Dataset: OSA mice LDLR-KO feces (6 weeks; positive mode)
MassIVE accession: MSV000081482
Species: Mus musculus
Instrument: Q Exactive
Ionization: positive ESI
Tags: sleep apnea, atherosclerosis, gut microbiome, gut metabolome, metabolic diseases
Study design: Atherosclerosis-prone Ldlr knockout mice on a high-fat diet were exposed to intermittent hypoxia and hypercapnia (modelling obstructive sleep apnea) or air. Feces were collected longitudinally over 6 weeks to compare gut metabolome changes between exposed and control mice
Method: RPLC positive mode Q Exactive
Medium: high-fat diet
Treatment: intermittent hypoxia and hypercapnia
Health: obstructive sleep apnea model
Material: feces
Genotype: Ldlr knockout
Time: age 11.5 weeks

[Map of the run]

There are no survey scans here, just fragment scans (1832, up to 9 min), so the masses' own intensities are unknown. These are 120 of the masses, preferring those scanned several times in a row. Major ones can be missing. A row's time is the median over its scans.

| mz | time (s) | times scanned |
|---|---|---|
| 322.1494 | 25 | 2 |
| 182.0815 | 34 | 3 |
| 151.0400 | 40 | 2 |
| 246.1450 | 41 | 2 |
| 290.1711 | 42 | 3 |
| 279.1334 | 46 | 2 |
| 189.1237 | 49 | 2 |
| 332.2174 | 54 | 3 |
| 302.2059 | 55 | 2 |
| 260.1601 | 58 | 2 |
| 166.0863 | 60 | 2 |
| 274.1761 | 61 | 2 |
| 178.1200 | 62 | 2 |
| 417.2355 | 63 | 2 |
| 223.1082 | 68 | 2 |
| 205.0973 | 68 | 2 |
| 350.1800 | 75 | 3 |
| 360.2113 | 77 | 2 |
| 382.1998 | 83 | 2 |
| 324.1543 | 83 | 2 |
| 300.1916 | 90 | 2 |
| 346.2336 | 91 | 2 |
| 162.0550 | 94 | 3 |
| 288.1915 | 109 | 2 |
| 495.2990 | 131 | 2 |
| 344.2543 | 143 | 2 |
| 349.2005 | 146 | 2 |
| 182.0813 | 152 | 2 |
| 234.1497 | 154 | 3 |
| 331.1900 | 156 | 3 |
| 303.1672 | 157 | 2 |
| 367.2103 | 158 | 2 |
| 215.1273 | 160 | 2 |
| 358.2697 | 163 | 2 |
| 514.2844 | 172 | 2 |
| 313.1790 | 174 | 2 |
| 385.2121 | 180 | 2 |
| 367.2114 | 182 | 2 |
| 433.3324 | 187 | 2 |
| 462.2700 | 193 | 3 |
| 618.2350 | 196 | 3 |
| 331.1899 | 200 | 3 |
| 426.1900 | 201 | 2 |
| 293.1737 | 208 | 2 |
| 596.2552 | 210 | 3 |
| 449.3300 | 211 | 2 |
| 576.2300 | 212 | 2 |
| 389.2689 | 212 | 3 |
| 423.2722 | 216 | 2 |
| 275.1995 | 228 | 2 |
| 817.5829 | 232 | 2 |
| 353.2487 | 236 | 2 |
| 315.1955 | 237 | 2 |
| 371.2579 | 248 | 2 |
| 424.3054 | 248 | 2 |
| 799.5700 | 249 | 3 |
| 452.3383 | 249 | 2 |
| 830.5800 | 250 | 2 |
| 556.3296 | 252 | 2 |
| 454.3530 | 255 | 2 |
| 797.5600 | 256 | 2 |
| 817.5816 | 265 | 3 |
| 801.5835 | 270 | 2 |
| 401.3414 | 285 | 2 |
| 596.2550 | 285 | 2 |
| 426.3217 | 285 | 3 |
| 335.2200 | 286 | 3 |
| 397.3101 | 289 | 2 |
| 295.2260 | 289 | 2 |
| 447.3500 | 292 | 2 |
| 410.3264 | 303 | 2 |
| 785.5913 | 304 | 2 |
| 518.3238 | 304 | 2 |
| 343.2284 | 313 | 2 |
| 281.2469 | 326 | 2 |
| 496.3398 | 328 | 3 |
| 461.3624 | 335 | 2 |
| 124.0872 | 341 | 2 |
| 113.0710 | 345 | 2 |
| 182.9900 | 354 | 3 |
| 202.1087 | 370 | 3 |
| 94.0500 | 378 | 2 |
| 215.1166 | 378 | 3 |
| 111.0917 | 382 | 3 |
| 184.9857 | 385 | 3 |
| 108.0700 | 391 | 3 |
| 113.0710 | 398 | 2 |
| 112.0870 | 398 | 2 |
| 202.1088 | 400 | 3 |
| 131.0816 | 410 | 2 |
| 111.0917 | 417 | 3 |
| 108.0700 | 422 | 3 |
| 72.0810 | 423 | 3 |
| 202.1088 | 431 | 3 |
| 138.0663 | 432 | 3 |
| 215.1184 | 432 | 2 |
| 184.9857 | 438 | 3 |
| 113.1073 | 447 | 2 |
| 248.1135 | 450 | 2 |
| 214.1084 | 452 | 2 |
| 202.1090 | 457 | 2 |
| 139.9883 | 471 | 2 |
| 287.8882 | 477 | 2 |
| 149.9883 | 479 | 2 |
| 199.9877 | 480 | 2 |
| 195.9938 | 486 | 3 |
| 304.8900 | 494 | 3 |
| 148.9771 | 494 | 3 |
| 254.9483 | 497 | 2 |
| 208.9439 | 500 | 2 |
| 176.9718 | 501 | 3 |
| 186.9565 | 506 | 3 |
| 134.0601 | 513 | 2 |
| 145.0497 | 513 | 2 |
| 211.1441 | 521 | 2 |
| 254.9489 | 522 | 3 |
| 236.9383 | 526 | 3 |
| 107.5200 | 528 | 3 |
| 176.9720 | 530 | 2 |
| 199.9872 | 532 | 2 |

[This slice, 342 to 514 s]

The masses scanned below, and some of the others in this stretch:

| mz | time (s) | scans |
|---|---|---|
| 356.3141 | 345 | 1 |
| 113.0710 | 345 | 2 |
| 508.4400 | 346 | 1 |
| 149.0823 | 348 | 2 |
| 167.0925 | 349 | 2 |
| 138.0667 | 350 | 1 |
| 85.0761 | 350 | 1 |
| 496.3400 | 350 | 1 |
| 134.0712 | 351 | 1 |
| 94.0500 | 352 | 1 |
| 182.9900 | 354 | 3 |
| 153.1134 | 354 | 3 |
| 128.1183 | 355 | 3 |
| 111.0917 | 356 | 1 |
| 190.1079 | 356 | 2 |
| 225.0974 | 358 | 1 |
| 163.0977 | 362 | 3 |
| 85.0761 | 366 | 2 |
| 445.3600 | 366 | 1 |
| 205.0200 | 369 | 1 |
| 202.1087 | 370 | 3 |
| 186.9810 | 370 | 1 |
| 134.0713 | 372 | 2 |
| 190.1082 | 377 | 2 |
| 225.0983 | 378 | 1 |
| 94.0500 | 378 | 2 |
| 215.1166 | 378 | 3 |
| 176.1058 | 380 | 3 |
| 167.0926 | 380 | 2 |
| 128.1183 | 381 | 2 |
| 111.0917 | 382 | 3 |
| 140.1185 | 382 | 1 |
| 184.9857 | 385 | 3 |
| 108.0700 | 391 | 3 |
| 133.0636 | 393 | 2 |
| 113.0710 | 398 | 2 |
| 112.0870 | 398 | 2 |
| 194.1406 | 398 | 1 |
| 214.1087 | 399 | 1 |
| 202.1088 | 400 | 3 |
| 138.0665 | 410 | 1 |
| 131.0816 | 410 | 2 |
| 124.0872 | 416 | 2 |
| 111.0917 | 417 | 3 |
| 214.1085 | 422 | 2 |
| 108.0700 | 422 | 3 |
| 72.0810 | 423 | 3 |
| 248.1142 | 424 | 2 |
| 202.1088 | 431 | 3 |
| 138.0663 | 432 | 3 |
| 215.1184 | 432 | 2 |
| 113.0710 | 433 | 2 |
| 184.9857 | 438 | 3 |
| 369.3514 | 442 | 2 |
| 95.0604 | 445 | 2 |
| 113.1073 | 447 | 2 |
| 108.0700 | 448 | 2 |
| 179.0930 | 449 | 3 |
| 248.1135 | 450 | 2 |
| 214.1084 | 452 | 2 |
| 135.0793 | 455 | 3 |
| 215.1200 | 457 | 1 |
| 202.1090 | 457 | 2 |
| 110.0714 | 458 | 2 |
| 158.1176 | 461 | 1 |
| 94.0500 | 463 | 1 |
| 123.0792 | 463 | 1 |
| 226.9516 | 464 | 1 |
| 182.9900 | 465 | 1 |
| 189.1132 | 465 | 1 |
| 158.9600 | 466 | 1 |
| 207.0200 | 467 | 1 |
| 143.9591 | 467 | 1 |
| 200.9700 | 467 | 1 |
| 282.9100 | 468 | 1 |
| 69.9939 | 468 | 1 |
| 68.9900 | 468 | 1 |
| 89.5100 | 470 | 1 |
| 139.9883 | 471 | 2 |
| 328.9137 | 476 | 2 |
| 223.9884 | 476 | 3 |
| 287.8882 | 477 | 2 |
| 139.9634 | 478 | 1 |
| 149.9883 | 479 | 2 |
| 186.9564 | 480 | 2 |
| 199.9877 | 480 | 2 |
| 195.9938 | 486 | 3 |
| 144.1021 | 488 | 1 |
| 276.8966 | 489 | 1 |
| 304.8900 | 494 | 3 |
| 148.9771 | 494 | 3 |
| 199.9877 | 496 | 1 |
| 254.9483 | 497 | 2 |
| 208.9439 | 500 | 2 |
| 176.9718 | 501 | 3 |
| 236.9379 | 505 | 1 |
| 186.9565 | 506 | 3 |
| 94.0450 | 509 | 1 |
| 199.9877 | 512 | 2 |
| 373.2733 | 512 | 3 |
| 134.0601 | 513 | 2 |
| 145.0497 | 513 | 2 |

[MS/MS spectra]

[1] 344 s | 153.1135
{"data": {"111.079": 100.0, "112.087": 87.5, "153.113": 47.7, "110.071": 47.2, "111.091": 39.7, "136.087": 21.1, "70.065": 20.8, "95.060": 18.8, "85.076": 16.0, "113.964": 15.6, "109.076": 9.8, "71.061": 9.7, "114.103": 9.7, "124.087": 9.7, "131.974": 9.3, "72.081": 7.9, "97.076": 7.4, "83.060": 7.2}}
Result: Ion formula C7H13N4+; adduct and structure open. Confidence 1.00.
Peak formulas, by exact mass: 70.065 C4H8N+ (C3H5N3 lost); 71.061 C3H7N2+ (C4H6N2 lost); 72.081 C4H10N+ (C3H3N3 lost); 83.060 C4H7N2+ (C3H6N2 lost); 85.076 C4H9N2+ (C3H4N2 lost); 95.060 C5H7N2+ (C2H6N2 lost); 97.076 C5H9N2+ (C2H4N2 lost); 109.076 C6H9N2+ (CH4N2 lost); 110.071 C5H8N3+ (C2H5N lost); 111.091 C6H11N2+ (CH2N2 lost); 112.087 C5H10N3+ (C2H3N lost); 114.103 C5H12N3+ (C2HN lost); 124.087 C6H10N3+ (CH3N lost); 136.087 C7H10N3+ (NH3 lost); 153.113 precursor

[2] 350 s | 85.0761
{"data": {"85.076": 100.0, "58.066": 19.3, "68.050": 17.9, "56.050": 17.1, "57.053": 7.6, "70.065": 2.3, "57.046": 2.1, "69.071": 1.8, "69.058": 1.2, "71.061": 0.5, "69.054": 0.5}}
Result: Ion formula C4H9N2+; adduct and structure open. Confidence 0.92.
Peak formulas, by exact mass: 56.050 C3H6N+ (CH3N lost); 57.046 C2H5N2+ (C2H4 lost); 58.066 C3H8N+ (HCN lost); 68.050 C4H6N+ (NH3 lost); 85.076 precursor

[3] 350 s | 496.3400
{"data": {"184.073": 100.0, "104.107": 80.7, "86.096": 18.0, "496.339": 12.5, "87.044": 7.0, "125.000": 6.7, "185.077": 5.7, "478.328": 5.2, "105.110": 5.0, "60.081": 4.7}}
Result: [M+H]+ of LPC 16:0, C24H50NO7P (rule-based lipid annotation). Branching and the place of the chain on the backbone are not determined.
Peak formulas, by exact mass: 60.081 C3H10N+; 86.096 C5H12N+; 87.044 C4H7O2+; 104.107 C5H14NO+; 125.000 C2H6O4P+; 184.073 C5H15NO4P+; 478.328 C24H49NO6P+ (H2O lost); 496.339 precursor

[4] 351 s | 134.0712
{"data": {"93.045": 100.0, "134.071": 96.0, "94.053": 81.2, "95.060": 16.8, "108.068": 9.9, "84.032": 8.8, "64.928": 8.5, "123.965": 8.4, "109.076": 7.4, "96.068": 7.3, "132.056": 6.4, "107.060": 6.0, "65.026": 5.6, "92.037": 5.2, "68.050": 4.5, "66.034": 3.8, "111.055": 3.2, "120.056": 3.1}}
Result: Ion formula C7H8N3+; adduct and structure open. Confidence 1.00.
Peak formulas, by exact mass: 68.050 C4H6N+ (C3H2N2 lost); 93.045 C5H5N2+ (C2H3N lost); 95.060 C5H7N2+ (C2HN lost); 107.060 C6H7N2+ (HCN lost); 134.071 precursor

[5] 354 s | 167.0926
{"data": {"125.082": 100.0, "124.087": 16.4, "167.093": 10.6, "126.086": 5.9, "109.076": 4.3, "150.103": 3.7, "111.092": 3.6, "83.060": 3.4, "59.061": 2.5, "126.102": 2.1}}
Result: C7H11N4O+; most likely C7H10N4O as [M+H]+. No structure assigned. Confidence 0.95. Likely class: Organonitrogen compounds.
Peak formulas, by exact mass: 109.076 C6H9N2+ (CH2N2O lost); 124.087 C6H10N3+ (HNCO lost); 125.082 C5H9N4+ (C2H2O lost); 167.093 precursor
Chance of each structure for C7H10N4O [M+H]+: CC(=O)Nc1nc(C)nc(C)n1 (in silico) 6%; CC(=O)Nc1nnc(C)c(C)n1 (in silico) 5%; N-[6-(methylamino)pyrimidin-4-yl]acetamide, CNc1cc(NC(C)=O)ncn1 4%; other 85%

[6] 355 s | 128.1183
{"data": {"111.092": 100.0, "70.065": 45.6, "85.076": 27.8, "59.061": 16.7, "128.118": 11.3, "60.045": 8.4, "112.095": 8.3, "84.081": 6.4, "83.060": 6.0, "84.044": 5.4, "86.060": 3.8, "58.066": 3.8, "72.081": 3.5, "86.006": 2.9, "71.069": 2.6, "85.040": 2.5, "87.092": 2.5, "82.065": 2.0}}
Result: Ion formula C6H14N3+; adduct and structure open. Confidence 1.00.
Peak formulas, by exact mass: 59.061 C2H7N2+ (C4H7N lost); 70.065 C4H8N+ (C2H6N2 lost); 83.060 C4H7N2+ (C2H7N lost); 84.081 C5H10N+ (CH4N2 lost); 85.076 C4H9N2+ (C2H5N lost); 111.092 C6H11N2+ (NH3 lost); 128.118 precursor
Chance of each structure for C6H13N3 [M+H]+: 2-(2-methyl-4,5-dihydroimidazol-1-yl)ethanamine, CC1=NCCN1CCN 10%; other 90%

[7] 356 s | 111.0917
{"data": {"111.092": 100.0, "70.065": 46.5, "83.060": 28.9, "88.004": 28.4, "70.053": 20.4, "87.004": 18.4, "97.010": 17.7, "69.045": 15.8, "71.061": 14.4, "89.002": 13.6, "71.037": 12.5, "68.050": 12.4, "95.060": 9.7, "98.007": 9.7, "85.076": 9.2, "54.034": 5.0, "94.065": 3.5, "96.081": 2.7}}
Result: Ion formula C6H11N2+; adduct and structure open. Confidence 1.00.
Peak formulas, by exact mass: 54.034 C3H4N+ (C3H7N lost); 68.050 C4H6N+ (C2H5N lost); 69.045 C3H5N2+ (C3H6 lost); 70.065 C4H8N+ (C2H3N lost); 71.061 C3H7N2+ (C3H4 lost); 83.060 C4H7N2+ (C2H4 lost); 85.076 C4H9N2+ (C2H2 lost); 94.065 C6H8N+ (NH3 lost); 95.060 C5H7N2+ (CH4 lost); 111.092 precursor

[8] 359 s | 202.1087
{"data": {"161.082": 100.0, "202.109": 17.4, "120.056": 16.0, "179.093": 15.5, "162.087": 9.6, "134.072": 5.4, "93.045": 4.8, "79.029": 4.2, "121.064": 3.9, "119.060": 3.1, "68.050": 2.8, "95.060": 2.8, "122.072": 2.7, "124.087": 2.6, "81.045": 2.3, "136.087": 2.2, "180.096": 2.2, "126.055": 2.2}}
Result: Ion formula C10H12N5+; adduct and structure open. Confidence 0.99.
Peak formulas, by exact mass: 79.029 C4H3N2+ (C6H9N3 lost); 93.045 C5H5N2+ (C5H7N3 lost); 120.056 C6H6N3+ (C4H6N2 lost); 134.072 C7H8N3+ (C3H4N2 lost); 161.082 C8H9N4+ (C2H3N lost); 202.109 precursor

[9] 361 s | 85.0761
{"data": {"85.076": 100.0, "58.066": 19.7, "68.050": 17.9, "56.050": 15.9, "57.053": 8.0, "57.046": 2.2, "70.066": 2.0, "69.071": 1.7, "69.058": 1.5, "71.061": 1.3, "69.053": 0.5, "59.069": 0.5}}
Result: Ion formula C4H9N2+; adduct and structure open. Confidence 0.92.
Peak formulas, by exact mass: 56.050 C3H6N+ (CH3N lost); 57.046 C2H5N2+ (C2H4 lost); 58.066 C3H8N+ (HCN lost); 68.050 C4H6N+ (NH3 lost); 71.061 C3H7N2+ (CH2 lost); 85.076 precursor

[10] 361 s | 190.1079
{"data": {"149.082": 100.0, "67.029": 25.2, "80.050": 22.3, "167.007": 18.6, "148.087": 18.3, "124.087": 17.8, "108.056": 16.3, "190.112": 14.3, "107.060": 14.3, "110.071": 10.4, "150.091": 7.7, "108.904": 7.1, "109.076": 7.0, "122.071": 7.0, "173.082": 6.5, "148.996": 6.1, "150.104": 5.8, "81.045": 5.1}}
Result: Ion formula C9H12N5+; adduct and structure open. Confidence 0.99.
Peak formulas, by exact mass: 67.029 C3H3N2+ (C6H9N3 lost); 80.050 C5H6N+ (C4H6N4 lost); 81.045 C4H5N2+ (C5H7N3 lost); 107.060 C6H7N2+ (C3H5N3 lost); 108.056 C5H6N3+ (C4H6N2 lost); 109.076 C6H9N2+ (C3H3N3 lost); 110.071 C5H8N3+ (C4H4N2 lost); 122.071 C6H8N3+ (C3H4N2 lost); 124.087 C6H10N3+ (C3H2N2 lost); 148.087 C8H10N3+ (CH2N2 lost); 149.082 C7H9N4+ (C2H3N lost); 173.082 C9H9N4+ (NH3 lost)

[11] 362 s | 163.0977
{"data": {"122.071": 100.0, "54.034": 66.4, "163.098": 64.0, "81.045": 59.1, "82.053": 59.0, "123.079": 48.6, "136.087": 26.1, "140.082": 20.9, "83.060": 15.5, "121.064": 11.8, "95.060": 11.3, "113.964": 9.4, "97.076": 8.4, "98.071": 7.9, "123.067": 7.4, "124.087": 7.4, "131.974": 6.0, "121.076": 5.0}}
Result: Ion formula C8H11N4+; adduct and structure open. Confidence 1.00.
Peak formulas, by exact mass: 54.034 C3H4N+ (C5H7N3 lost); 81.045 C4H5N2+ (C4H6N2 lost); 83.060 C4H7N2+ (C4H4N2 lost); 95.060 C5H7N2+ (C3H4N2 lost); 97.076 C5H9N2+ (C3H2N2 lost); 98.071 C4H8N3+ (C4H3N lost); 121.076 C7H9N2+ (CH2N2 lost); 122.071 C6H8N3+ (C2H3N lost); 123.067 C5H7N4+ (C3H4 lost); 124.087 C6H10N3+ (C2HN lost); 136.087 C7H10N3+ (HCN lost); 163.098 precursor

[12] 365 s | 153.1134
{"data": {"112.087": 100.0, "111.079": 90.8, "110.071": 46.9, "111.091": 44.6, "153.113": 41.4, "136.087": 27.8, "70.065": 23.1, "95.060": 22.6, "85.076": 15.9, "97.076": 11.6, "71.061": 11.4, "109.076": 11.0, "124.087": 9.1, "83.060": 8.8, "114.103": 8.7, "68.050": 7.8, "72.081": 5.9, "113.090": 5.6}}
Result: Ion formula C7H13N4+; adduct and structure open. Confidence 1.00.
Peak formulas, by exact mass: 68.050 C4H6N+ (C3H7N3 lost); 70.065 C4H8N+ (C3H5N3 lost); 71.061 C3H7N2+ (C4H6N2 lost); 72.081 C4H10N+ (C3H3N3 lost); 83.060 C4H7N2+ (C3H6N2 lost); 85.076 C4H9N2+ (C3H4N2 lost); 95.060 C5H7N2+ (C2H6N2 lost); 97.076 C5H9N2+ (C2H4N2 lost); 109.076 C6H9N2+ (CH4N2 lost); 110.071 C5H8N3+ (C2H5N lost); 111.091 C6H11N2+ (CH2N2 lost); 112.087 C5H10N3+ (C2H3N lost); 114.103 C5H12N3+ (C2HN lost); 124.087 C6H10N3+ (CH3N lost); 136.087 C7H10N3+ (NH3 lost); 153.113 precursor

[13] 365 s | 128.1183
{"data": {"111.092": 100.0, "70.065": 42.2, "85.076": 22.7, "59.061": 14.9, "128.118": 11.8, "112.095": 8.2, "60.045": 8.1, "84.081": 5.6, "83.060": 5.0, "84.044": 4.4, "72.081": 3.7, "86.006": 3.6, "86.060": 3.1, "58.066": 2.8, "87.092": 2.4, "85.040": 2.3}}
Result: Ion formula C6H14N3+; adduct and structure open. Confidence 1.00.
Peak formulas, by exact mass: 59.061 C2H7N2+ (C4H7N lost); 70.065 C4H8N+ (C2H6N2 lost); 83.060 C4H7N2+ (C2H7N lost); 84.081 C5H10N+ (CH4N2 lost); 85.076 C4H9N2+ (C2H5N lost); 111.092 C6H11N2+ (NH3 lost); 128.118 precursor
Chance of each structure for C6H13N3 [M+H]+: 2-(2-methyl-4,5-dihydroimidazol-1-yl)ethanamine, CC1=NCCN1CCN 10%; other 90%

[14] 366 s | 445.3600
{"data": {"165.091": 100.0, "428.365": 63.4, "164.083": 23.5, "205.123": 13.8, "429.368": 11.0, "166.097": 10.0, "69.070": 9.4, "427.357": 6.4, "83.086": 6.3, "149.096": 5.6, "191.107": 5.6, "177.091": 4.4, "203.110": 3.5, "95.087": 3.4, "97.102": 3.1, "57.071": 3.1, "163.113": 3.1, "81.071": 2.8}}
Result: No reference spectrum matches. No formula scored well. By mass alone: 83.086 C6H11+, 69.070 C5H9+.

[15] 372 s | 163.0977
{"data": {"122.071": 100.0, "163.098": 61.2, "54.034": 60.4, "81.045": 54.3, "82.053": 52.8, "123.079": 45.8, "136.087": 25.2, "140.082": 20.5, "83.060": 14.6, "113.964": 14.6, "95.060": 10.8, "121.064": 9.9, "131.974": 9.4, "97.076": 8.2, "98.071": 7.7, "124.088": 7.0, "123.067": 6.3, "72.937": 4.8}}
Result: Ion formula C8H11N4+; adduct and structure open. Confidence 1.00.
Peak formulas, by exact mass: 54.034 C3H4N+ (C5H7N3 lost); 81.045 C4H5N2+ (C4H6N2 lost); 83.060 C4H7N2+ (C4H4N2 lost); 95.060 C5H7N2+ (C3H4N2 lost); 97.076 C5H9N2+ (C3H2N2 lost); 98.071 C4H8N3+ (C4H3N lost); 122.071 C6H8N3+ (C2H3N lost); 123.067 C5H7N4+ (C3H4 lost); 124.088 C6H10N3+ (C2HN lost); 136.087 C7H10N3+ (HCN lost); 163.098 precursor

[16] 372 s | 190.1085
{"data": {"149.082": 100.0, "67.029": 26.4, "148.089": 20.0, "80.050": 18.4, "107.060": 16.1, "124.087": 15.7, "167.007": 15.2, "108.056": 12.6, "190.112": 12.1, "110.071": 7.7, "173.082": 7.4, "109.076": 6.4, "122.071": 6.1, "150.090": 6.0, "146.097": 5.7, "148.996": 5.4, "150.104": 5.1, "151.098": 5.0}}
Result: Ion formula C9H12N5+; adduct and structure open. Confidence 0.99.
Peak formulas, by exact mass: 67.029 C3H3N2+ (C6H9N3 lost); 80.050 C5H6N+ (C4H6N4 lost); 107.060 C6H7N2+ (C3H5N3 lost); 108.056 C5H6N3+ (C4H6N2 lost); 109.076 C6H9N2+ (C3H3N3 lost); 110.071 C5H8N3+ (C4H4N2 lost); 122.071 C6H8N3+ (C3H4N2 lost); 124.087 C6H10N3+ (C3H2N2 lost); 149.082 C7H9N4+ (C2H3N lost); 151.098 C7H11N4+ (C2HN lost); 173.082 C9H9N4+ (NH3 lost)

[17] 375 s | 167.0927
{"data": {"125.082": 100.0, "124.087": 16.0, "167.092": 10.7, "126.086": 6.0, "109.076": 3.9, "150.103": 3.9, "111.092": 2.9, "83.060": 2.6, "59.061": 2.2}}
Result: C7H11N4O+; most likely C7H10N4O as [M+H]+. No structure assigned. Confidence 0.95. Likely class: Organonitrogen compounds.
Peak formulas, by exact mass: 124.087 C6H10N3+ (HNCO lost); 125.082 C5H9N4+ (C2H2O lost); 167.092 precursor
Chance of each structure for C7H10N4O [M+H]+: CC(=O)Nc1nc(C)nc(C)n1 (in silico) 6%; CC(=O)Nc1nnc(C)c(C)n1 (in silico) 5%; N-[6-(methylamino)pyrimidin-4-yl]acetamide, CNc1cc(NC(C)=O)ncn1 4%; other 85%

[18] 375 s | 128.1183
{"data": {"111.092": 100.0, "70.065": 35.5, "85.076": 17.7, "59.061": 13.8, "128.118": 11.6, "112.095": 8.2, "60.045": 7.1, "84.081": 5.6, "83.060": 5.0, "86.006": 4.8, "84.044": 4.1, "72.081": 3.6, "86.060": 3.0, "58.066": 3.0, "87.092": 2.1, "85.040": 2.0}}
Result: Ion formula C6H14N3+; adduct and structure open. Confidence 1.00.
Peak formulas, by exact mass: 59.061 C2H7N2+ (C4H7N lost); 70.065 C4H8N+ (C2H6N2 lost); 83.060 C4H7N2+ (C2H7N lost); 84.081 C5H10N+ (CH4N2 lost); 85.076 C4H9N2+ (C2H5N lost); 111.092 C6H11N2+ (NH3 lost); 128.118 precursor
Chance of each structure for C6H13N3 [M+H]+: 2-(2-methyl-4,5-dihydroimidazol-1-yl)ethanamine, CC1=NCCN1CCN 10%; other 90%

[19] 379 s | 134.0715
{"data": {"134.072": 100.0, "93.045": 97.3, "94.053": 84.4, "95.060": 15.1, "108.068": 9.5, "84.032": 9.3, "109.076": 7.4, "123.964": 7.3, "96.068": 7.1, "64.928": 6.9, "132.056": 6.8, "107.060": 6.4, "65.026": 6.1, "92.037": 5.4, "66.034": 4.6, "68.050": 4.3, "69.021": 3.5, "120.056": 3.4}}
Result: Ion formula C7H8N3+; adduct and structure open. Confidence 1.00.
Peak formulas, by exact mass: 66.034 C4H4N+ (C3H4N2 lost); 68.050 C4H6N+ (C3H2N2 lost); 93.045 C5H5N2+ (C2H3N lost); 95.060 C5H7N2+ (C2HN lost); 107.060 C6H7N2+ (HCN lost); 134.072 precursor

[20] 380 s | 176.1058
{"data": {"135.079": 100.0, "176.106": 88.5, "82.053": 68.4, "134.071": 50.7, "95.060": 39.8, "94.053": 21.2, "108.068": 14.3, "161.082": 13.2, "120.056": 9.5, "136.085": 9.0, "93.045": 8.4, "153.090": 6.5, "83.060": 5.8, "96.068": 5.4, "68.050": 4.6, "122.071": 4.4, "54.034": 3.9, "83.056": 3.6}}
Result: Ion formula C9H15NNaO+; adduct and structure open. This ion alone may not settle the call. Confidence 0.91.
Peak formulas, by exact mass: 68.050 C4H6N+ (C5H9NaO lost); 176.106 precursor

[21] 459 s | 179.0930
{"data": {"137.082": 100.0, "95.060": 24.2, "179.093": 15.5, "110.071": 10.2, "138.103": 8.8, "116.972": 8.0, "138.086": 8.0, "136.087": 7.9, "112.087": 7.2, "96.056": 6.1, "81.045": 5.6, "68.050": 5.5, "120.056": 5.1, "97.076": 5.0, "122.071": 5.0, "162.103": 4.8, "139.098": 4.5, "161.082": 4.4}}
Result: C8H11N4O+; most likely C8H10N4O as [M+H]+. No structure assigned. Confidence 0.85.
Peak formulas, by exact mass: 68.050 C4H6N+ (C4H5N3O lost); 81.045 C4H5N2+ (C4H6N2O lost); 95.060 C5H7N2+ (C3H4N2O lost); 96.056 C4H6N3+ (C4H5NO lost); 97.076 C5H9N2+ (C3H2N2O lost); 110.071 C5H8N3+ (C3H3NO lost); 112.087 C5H10N3+ (C3HNO lost); 120.056 C6H6N3+ (C2H5NO lost); 122.071 C6H8N3+ (C2H3NO lost); 136.087 C7H10N3+ (HNCO lost); 137.082 C6H9N4+ (C2H2O lost); 161.082 C8H9N4+ (H2O lost); 179.093 precursor

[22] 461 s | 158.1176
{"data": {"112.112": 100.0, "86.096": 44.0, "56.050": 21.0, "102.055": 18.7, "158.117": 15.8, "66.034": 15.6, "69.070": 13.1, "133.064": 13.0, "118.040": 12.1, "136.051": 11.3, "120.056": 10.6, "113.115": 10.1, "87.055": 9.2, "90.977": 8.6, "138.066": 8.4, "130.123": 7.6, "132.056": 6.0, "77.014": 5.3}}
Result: C8H16NO2+; most likely C8H15NO2 as [M+H]+. No structure assigned. Confidence 0.85.
Peak formulas, by exact mass: 56.050 C3H6N+ (C5H10O2 lost); 66.034 C4H4N+; 69.070 C5H9+ (C3H7NO2 lost); 86.096 C5H12N+ (C3H4O2 lost); 102.055 C4H8NO2+ (C4H8 lost); 112.112 C7H14N+ (CH2O2 lost); 130.123 C7H16NO+ (CO lost); 158.117 precursor
Chance of each structure for C8H15NO2 [M+H]+: 2-methyl-4-(2-methylpropyl)-1,3-oxazolidin-5-one, CC(C)CC1NC(C)OC1=O 19%; other 81%

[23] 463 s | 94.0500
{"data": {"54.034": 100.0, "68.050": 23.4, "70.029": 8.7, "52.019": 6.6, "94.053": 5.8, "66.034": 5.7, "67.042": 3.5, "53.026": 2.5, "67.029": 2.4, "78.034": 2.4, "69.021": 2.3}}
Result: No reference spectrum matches. No formula scored well.

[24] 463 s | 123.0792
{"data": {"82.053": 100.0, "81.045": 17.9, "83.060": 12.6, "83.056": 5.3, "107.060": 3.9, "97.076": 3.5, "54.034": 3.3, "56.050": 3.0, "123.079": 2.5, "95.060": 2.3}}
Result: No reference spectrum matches. No formula scored well. By mass alone: 83.060 C4H7N2+, 81.045 C4H5N2+.

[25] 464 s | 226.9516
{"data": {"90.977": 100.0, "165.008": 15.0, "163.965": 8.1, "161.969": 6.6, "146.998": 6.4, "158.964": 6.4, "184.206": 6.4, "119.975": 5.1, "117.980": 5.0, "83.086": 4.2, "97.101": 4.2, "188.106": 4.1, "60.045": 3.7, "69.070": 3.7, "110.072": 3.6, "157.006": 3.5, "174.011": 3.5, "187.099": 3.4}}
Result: Likely salt cluster ion. This scan alone may not settle the call. Confidence 0.78.

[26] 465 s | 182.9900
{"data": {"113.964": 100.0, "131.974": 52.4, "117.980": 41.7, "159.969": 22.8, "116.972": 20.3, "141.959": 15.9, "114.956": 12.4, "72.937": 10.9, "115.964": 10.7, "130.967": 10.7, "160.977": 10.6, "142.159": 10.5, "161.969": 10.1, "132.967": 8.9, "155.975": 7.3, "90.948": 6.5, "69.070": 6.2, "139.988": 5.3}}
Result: Likely inorganic or metal-containing ion. Confidence 0.80.

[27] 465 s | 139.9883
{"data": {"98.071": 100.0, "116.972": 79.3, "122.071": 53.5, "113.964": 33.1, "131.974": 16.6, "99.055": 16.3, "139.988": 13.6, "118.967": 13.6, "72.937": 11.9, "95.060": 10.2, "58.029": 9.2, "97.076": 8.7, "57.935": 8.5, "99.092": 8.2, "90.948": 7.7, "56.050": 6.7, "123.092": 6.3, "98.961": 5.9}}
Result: Likely inorganic or metal-containing ion. This scan alone may not settle the call. Confidence 0.78.

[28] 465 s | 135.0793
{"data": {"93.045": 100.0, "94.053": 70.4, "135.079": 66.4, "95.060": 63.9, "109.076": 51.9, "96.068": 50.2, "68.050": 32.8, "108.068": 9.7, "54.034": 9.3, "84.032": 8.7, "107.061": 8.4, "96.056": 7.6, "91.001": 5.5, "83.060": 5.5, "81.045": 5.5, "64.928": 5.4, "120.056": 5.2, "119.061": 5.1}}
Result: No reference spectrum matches. No formula scored well. By mass alone: 95.060 C5H7N2+, 81.045 C4H5N2+, 68.050 C4H6N+.

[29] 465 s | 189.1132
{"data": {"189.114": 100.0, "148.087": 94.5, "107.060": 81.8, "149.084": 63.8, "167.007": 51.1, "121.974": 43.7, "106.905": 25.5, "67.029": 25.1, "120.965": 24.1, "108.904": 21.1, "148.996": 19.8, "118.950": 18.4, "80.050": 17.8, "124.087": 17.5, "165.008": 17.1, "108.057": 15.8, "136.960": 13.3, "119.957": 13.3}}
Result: Ion formula C10H13N4+; adduct and structure open. This scan alone may not settle the call. Much of the strong signal is not assigned to this ion.

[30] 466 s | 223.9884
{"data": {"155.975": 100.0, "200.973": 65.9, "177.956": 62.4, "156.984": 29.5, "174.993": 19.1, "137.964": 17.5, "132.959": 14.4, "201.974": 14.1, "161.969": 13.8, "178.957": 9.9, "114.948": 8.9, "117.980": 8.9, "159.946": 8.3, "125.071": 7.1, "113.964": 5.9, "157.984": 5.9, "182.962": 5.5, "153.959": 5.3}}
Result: Likely inorganic or metal-containing ion. Confidence 0.80.

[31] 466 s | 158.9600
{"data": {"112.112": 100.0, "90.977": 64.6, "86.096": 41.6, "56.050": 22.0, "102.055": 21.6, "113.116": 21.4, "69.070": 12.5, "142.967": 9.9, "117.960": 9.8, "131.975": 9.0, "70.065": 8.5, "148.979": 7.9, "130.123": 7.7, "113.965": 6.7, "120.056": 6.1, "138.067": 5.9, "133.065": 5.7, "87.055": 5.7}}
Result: Likely inorganic or metal-containing ion. This scan alone may not settle the call. Confidence 0.73.

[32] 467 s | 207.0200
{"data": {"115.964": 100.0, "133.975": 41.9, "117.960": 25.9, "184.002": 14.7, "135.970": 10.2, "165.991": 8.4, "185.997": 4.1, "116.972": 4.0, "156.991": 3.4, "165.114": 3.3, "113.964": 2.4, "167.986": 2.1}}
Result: Likely inorganic or metal-containing ion. This scan alone may not settle the call. Confidence 0.78.

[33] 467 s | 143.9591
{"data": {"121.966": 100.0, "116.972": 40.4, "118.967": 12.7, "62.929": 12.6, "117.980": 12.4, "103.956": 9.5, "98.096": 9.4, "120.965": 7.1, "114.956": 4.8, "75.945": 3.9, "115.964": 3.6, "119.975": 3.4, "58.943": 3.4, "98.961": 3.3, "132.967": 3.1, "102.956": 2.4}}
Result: Likely inorganic or metal-containing ion. Confidence 0.80.

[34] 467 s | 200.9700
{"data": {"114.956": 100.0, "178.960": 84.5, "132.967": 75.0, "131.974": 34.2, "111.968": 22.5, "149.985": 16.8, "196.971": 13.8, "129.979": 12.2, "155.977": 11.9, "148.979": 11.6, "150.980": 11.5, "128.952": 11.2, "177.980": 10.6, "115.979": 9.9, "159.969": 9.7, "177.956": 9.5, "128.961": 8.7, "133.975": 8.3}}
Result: Likely inorganic or metal-containing ion. Confidence 0.80.

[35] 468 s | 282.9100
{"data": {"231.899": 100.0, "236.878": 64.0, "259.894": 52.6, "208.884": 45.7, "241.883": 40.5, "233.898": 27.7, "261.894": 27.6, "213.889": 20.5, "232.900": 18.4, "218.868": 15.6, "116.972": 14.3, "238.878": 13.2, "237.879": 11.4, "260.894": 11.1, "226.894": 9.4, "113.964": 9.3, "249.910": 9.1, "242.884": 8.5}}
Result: Likely inorganic or metal-containing ion. Confidence 0.80.

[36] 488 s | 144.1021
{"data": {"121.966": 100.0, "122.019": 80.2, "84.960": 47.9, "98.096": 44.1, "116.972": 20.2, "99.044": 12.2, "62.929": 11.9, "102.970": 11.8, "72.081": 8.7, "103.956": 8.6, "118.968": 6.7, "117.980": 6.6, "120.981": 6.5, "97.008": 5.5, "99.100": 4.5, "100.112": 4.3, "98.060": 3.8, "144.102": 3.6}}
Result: Ion formula C7H14NO2+; adduct and structure open. Much of the strong signal is not assigned to this ion.

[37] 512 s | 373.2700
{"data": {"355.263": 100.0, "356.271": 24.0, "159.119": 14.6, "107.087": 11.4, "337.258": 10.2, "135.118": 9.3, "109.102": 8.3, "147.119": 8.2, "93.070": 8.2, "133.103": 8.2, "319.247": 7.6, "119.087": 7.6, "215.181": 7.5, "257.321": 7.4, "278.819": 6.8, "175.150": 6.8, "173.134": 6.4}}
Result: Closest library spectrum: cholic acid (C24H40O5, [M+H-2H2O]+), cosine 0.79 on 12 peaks; too weak to name it. No formula scored well. By mass alone: 119.087 C9H11+, 109.102 C8H13+, 107.087 C8H11+, 93.070 C7H9+.

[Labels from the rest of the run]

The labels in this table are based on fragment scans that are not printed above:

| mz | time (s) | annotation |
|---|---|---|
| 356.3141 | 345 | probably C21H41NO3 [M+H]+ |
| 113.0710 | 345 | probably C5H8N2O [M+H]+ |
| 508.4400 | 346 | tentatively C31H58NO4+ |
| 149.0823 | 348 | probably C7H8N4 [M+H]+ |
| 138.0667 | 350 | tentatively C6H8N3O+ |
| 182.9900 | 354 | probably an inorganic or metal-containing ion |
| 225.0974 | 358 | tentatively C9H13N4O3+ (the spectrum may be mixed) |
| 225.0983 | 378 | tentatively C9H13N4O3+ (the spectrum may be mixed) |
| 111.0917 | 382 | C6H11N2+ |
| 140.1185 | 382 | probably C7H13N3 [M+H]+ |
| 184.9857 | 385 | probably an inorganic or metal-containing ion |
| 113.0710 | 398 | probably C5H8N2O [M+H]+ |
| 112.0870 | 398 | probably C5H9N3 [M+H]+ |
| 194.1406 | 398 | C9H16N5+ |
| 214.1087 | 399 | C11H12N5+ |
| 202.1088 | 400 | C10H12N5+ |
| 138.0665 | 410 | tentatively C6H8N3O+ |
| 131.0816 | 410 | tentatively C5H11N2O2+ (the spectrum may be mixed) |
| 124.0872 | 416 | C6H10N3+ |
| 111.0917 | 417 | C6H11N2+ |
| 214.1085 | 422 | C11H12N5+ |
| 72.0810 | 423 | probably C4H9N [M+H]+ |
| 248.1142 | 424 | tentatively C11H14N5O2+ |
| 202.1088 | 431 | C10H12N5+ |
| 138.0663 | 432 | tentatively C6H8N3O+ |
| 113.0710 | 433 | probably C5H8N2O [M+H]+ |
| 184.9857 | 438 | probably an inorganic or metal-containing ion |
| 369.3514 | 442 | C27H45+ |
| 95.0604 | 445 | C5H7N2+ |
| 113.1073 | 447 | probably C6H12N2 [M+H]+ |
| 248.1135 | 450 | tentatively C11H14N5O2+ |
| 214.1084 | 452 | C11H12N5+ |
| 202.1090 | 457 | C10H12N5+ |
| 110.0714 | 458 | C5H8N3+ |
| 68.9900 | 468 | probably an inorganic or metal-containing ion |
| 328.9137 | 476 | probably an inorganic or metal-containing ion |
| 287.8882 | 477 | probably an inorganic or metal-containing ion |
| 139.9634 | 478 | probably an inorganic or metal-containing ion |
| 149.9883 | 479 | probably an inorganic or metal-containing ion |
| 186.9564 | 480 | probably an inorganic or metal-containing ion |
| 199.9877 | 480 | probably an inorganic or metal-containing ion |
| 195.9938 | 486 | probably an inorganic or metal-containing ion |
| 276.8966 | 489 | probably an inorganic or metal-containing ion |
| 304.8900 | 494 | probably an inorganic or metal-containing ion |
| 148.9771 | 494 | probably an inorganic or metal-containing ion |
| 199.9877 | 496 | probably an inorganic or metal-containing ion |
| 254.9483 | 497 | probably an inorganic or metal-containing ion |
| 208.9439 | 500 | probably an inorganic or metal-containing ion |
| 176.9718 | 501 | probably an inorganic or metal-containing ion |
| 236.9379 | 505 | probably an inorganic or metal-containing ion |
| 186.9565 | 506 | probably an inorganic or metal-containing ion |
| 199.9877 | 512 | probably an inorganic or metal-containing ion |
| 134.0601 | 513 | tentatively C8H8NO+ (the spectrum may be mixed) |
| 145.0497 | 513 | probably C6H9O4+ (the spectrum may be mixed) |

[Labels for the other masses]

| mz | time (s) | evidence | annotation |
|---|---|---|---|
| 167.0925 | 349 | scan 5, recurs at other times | probably C7H10N4O [M+H]+ (perhaps background, or a peak's tail) |
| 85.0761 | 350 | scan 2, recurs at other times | C4H9N2+ (perhaps background, or a peak's tail) |
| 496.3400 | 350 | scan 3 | LPC 16:0, C24H50NO7P [M+H]+ |
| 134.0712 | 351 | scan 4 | C7H8N3+ |
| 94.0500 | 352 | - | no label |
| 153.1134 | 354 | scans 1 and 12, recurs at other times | C7H13N4+ (perhaps background, or a peak's tail) |
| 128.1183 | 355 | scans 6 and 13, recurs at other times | C6H14N3+ (perhaps background, or a peak's tail) |
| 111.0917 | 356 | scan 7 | C6H11N2+ |
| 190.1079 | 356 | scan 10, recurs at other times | C9H12N5+ (perhaps background, or a peak's tail) |
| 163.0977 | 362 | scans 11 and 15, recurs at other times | C8H11N4+ (perhaps background, or a peak's tail) |
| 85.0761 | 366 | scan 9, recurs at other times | C4H9N2+ (perhaps background, or a peak's tail) |
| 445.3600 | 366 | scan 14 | no label |
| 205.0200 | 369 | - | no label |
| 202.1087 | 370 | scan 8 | C10H12N5+ |
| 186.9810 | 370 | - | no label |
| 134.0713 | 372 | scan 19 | C7H8N3+ |
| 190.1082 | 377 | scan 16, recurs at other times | C9H12N5+ (perhaps background, or a peak's tail) |
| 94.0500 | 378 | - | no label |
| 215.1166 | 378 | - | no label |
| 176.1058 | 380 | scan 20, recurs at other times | probably C9H15NNaO+ (perhaps background, or a peak's tail) |
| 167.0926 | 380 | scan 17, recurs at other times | probably C7H10N4O [M+H]+ (perhaps background, or a peak's tail) |
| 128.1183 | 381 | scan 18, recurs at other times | C6H14N3+ (perhaps background, or a peak's tail) |
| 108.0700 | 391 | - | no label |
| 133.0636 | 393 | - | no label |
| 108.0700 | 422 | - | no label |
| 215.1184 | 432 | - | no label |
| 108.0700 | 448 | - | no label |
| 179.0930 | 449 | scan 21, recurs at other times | probably C8H10N4O [M+H]+ (perhaps background, or a peak's tail) |
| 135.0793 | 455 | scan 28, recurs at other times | no label (perhaps background, or a peak's tail) |
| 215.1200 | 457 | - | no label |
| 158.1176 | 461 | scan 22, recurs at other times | probably C8H15NO2 [M+H]+ (perhaps background, or a peak's tail) |
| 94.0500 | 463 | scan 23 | no label |
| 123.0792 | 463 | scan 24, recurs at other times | no label (perhaps background, or a peak's tail) |
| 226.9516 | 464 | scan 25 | probably a salt cluster ion |
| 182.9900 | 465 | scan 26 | probably an inorganic or metal-containing ion |
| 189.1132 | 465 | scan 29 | probably C10H13N4+ (the spectrum may be mixed) |
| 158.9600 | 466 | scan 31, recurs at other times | probably an inorganic or metal-containing ion (perhaps background, or a peak's tail) |
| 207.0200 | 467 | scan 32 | probably an inorganic or metal-containing ion |
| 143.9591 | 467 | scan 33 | probably an inorganic or metal-containing ion |
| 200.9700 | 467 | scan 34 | probably an inorganic or metal-containing ion |
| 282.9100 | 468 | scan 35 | probably an inorganic or metal-containing ion |
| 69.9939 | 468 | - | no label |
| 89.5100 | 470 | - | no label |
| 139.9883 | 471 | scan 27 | probably an inorganic or metal-containing ion |
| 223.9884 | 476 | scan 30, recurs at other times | probably an inorganic or metal-containing ion (perhaps background, or a peak's tail) |
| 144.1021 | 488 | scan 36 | probably C7H14NO2+ (the spectrum may be mixed) |
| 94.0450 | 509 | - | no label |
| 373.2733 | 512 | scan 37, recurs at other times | no label (perhaps background, or a peak's tail) |